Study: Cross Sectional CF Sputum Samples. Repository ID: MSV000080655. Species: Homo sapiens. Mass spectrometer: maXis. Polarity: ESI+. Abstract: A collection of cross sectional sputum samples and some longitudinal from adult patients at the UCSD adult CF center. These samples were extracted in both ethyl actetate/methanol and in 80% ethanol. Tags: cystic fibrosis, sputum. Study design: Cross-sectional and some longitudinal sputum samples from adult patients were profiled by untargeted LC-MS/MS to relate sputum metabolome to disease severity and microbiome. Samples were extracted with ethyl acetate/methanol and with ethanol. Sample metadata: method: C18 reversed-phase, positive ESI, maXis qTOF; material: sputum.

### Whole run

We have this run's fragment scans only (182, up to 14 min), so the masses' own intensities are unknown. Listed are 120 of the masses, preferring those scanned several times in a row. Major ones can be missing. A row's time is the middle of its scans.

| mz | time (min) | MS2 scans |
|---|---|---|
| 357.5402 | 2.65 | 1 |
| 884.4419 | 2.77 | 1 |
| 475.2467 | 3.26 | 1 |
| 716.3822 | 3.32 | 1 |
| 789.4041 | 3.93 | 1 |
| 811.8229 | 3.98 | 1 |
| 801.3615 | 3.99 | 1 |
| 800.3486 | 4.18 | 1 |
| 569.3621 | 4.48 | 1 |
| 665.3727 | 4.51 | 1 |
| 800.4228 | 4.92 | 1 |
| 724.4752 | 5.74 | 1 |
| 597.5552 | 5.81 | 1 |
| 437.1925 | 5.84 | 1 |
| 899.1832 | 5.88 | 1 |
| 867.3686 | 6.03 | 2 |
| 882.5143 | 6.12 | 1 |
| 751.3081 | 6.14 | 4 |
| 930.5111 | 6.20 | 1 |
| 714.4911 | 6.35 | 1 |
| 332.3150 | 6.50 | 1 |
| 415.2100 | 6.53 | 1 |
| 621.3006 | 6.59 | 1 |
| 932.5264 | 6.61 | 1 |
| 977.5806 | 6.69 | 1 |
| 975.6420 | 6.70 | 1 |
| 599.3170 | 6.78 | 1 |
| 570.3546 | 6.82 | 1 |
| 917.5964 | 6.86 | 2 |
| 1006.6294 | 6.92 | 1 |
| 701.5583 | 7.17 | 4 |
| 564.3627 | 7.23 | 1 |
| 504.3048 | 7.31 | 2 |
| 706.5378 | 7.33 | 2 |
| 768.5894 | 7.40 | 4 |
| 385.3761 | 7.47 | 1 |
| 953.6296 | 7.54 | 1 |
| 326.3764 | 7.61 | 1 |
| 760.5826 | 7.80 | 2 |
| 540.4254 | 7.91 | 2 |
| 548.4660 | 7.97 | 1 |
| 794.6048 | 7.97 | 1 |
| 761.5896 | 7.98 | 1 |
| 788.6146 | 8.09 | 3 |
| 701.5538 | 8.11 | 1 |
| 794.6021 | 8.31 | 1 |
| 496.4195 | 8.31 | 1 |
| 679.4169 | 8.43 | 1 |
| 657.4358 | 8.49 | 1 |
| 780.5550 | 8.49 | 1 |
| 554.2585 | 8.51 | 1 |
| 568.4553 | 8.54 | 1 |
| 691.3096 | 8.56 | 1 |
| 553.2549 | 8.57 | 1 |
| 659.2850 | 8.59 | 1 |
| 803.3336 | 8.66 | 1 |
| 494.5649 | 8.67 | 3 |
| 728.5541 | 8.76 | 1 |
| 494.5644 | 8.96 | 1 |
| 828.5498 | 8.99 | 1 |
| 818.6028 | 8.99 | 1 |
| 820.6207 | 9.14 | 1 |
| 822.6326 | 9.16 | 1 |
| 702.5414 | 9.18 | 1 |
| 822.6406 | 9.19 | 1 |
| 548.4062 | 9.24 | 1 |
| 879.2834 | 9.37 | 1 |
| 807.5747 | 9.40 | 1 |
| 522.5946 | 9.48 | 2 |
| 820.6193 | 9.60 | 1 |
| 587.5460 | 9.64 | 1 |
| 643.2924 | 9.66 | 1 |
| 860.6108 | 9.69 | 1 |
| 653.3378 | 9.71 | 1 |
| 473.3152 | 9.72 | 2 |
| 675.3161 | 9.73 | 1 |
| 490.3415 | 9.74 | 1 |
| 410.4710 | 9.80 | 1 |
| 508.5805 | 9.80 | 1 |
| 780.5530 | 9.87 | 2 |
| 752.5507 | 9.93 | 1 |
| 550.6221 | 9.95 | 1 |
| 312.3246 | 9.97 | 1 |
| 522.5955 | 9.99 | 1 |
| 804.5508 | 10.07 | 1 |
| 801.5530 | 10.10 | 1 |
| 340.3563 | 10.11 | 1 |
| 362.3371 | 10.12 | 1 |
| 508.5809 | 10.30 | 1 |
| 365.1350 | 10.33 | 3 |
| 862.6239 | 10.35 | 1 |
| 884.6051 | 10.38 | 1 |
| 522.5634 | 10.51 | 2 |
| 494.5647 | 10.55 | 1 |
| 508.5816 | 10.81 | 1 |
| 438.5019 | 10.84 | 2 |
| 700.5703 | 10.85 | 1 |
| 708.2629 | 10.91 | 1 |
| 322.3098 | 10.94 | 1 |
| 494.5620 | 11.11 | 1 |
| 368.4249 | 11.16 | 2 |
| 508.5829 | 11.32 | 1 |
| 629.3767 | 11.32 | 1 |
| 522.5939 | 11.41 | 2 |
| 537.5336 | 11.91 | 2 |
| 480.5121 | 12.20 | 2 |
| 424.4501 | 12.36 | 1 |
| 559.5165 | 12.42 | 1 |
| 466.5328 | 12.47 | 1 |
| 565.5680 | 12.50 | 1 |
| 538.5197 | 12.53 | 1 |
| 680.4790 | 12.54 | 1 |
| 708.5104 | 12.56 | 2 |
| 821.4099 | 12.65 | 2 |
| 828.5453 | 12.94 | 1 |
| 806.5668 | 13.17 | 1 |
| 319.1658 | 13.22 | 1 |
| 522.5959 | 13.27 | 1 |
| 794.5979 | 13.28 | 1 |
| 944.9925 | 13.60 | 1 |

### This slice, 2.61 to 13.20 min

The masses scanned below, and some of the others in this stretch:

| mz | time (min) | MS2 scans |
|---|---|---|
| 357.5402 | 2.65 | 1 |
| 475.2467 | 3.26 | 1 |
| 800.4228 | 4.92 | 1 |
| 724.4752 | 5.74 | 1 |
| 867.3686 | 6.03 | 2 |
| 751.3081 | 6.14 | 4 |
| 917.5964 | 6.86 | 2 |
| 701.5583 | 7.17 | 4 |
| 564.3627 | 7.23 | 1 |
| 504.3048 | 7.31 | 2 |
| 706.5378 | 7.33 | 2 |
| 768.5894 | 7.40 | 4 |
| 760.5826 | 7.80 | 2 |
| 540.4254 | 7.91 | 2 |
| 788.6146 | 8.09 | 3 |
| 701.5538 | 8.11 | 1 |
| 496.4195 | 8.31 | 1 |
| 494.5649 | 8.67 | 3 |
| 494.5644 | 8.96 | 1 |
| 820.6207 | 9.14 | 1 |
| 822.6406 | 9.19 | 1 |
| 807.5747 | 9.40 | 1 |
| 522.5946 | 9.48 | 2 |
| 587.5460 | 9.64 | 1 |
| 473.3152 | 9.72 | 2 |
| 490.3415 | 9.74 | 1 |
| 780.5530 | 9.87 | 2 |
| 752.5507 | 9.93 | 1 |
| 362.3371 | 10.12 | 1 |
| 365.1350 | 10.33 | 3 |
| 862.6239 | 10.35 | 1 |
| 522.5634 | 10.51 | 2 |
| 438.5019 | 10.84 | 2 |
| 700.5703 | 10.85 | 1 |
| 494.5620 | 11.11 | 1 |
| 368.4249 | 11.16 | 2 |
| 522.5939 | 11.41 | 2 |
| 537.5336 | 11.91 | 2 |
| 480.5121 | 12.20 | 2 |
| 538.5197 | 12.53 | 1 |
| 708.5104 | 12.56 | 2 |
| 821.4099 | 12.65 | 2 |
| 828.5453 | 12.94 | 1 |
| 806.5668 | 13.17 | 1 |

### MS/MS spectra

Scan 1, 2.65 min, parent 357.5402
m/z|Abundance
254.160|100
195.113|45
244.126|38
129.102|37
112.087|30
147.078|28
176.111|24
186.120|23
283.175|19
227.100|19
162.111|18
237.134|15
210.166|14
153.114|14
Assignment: No formula scored well. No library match.

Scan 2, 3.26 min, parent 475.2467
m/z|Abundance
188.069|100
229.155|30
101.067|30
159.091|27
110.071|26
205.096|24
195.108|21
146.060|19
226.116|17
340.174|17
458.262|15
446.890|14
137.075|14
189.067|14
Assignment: No formula scored well. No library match.

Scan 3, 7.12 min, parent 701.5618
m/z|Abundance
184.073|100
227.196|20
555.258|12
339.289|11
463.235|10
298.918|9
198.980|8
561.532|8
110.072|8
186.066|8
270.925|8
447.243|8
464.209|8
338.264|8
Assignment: sphingomyelin; SM 34:2;O2; C39H77N2O6P; [M+H]+.
Annotated peaks:
339.289 C21H39O3+
561.532 C36H69N2O2+

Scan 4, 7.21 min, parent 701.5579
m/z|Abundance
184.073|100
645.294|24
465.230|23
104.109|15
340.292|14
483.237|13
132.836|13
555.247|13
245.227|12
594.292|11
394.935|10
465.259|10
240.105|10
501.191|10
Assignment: SM 34:2;O2, C39H77N2O6P, [M+H]+; sphingomyelin by its class-specific fragments.
Annotated peaks:
245.227 C18H29+

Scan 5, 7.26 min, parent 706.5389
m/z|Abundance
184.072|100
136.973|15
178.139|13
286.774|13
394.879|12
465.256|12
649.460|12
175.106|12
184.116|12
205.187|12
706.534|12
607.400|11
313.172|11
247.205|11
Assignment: [M+H]+ of PC 30:0, C38H76NO8P (rule-based lipid annotation). Sum composition; the individual chains are not resolved.
Annotated peaks:
247.205 C17H27O+
706.534 C38H77NO8P+ precursor

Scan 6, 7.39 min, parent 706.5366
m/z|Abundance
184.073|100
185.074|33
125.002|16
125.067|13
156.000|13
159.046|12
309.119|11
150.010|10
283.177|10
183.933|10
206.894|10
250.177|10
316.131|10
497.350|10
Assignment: Likely the lipid PC 30:0 (C38H76NO8P, [M+H]+). (p = 0.74)

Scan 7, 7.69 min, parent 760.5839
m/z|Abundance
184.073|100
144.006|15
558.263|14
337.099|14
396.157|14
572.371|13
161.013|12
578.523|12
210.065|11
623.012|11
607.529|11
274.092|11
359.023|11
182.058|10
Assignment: [M+H]+ of PC 34:1, C42H82NO8P (rule-based lipid annotation). Sum composition; the individual chains are not resolved.
Annotated peaks:
144.006 CH7NO5P+
182.058 C5H13NO4P+
578.523 C33H73NO4P+
607.529 C38H71O5+

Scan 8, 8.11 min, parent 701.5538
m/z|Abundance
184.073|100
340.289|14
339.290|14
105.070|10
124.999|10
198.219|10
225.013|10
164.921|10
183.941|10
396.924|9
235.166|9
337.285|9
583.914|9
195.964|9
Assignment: Best ion formula, uncertain: C39H78N2O6P+. This scan alone may not settle the call. (p = 0.65).
Annotated peaks:
105.070 C8H9+

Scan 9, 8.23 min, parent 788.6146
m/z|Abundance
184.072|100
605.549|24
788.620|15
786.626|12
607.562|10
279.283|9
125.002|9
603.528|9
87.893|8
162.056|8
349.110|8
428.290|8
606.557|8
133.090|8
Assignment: [M+H]+ of PC 36:1, C44H86NO8P (rule-based lipid annotation).
Annotated peaks:
605.549 C39H73O4+
607.562 C39H75O4+
788.620 C44H87NO8P+ precursor

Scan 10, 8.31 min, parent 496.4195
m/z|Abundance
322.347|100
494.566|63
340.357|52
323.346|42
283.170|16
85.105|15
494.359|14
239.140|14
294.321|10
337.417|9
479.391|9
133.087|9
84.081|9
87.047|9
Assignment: Best ion formula, uncertain: C26H58NO7+. The call may need more than this one scan.

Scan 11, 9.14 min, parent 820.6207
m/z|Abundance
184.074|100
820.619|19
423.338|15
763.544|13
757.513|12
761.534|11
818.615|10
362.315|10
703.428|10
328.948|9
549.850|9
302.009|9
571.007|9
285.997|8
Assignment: Lipid: PC O-40:6 (C48H86NO7P, [M+H]+). Sum composition; the individual chains are not resolved.

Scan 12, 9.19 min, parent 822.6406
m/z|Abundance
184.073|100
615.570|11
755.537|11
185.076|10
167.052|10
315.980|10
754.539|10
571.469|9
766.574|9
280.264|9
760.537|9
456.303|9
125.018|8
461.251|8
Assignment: ether phosphatidylcholine; PC O-40:5; C48H88NO7P; [M+H]+.
Annotated peaks:
280.264 C18H34NO+
571.469 C37H63O4+
615.570 C41H75O3+
766.574 C44H81NO7P+

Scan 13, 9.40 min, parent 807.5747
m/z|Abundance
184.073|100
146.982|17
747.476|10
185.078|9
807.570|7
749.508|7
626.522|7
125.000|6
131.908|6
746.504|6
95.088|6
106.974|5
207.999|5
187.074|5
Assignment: A weak lead: PC 38:6, C46H80NO8P, [M+H]+. The selected precursor is its M+1 isotope peak. (p = 0.61)

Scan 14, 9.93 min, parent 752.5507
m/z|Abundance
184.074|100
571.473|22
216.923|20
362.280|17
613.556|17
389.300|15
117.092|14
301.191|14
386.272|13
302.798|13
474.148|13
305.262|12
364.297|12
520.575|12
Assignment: Best ion formula, uncertain: C41H80NNaO7P+. Another ion of the same compound would help confirm this. (p = 0.64).
Annotated peaks:
389.300 C23H42NaO3+

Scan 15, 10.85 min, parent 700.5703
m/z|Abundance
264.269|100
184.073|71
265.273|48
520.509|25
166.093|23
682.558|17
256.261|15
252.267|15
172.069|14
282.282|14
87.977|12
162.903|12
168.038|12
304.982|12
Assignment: hexosylceramide; HexCer 18:1;O2/16:0; C40H77NO8; [M+H]+. Double-bond positions are not determined.
Annotated peaks:
252.267 C17H34N+
264.269 C18H34N+
520.509 C34H66NO2+
682.558 C40H76NO7+

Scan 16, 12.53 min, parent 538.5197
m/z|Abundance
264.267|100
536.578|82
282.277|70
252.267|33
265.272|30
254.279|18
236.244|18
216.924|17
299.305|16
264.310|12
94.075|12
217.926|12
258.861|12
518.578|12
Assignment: [M+H]+ of Cer 18:1;O2/16:0, C34H67NO3 (rule-based lipid annotation).
Annotated peaks:
252.267 C17H34N+
264.267 C18H34N+

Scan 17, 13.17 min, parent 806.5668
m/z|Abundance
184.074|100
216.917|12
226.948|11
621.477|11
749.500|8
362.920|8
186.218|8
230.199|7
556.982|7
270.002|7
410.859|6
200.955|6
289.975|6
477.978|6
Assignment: phosphatidylcholine; PC 38:6; C46H80NO8P; [M+H]+.

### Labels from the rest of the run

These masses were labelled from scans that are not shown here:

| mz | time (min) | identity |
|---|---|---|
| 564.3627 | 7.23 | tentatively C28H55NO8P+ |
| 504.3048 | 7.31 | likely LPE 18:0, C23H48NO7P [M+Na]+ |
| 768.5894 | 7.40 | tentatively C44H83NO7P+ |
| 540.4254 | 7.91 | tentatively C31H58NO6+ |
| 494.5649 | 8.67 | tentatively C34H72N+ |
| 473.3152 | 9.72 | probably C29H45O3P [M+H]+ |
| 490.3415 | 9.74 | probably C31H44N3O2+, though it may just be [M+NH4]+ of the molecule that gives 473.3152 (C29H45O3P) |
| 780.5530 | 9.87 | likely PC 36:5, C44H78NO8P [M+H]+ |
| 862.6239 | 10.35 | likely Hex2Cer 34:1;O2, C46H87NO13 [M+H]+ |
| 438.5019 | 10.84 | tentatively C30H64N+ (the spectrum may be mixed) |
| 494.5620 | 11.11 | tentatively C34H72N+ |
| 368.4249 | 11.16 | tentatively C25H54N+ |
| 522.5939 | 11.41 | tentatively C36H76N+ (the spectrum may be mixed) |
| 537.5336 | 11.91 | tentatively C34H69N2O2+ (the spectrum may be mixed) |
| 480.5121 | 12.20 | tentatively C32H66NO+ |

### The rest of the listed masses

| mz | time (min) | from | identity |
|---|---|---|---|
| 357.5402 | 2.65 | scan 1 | unknown |
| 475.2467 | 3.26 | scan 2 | unknown |
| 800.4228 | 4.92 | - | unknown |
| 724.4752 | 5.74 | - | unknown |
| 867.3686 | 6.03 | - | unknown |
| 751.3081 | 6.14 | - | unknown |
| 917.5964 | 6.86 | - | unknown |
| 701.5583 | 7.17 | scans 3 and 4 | SM 34:2;O2, C39H77N2O6P [M+H]+ |
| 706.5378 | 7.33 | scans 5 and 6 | PC 30:0, C38H76NO8P [M+H]+ |
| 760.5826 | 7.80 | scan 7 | PC 34:1, C42H82NO8P [M+H]+ |
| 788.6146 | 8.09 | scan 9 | PC 36:1, C44H86NO8P [M+H]+ |
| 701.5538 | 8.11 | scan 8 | tentatively C39H78N2O6P+ |
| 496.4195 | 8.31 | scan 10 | tentatively C26H58NO7+ |
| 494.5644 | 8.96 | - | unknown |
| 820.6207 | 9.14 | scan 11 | PC O-40:6, C48H86NO7P [M+H]+ |
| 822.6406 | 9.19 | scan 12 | PC O-40:5, C48H88NO7P [M+H]+ |
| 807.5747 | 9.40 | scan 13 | perhaps an isotope peak of C46H81NO8P+ |
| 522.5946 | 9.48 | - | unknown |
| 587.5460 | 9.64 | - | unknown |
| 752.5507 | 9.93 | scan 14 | tentatively C41H80NNaO7P+ |
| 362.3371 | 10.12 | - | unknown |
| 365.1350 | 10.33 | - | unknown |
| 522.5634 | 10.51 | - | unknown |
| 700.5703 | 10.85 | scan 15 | HexCer 18:1;O2/16:0, C40H77NO8 [M+H]+ |
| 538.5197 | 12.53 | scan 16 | Cer 18:1;O2/16:0, C34H67NO3 [M+H]+ |
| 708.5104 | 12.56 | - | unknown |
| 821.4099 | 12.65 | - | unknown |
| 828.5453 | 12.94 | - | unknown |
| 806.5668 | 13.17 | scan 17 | PC 38:6, C46H80NO8P [M+H]+ |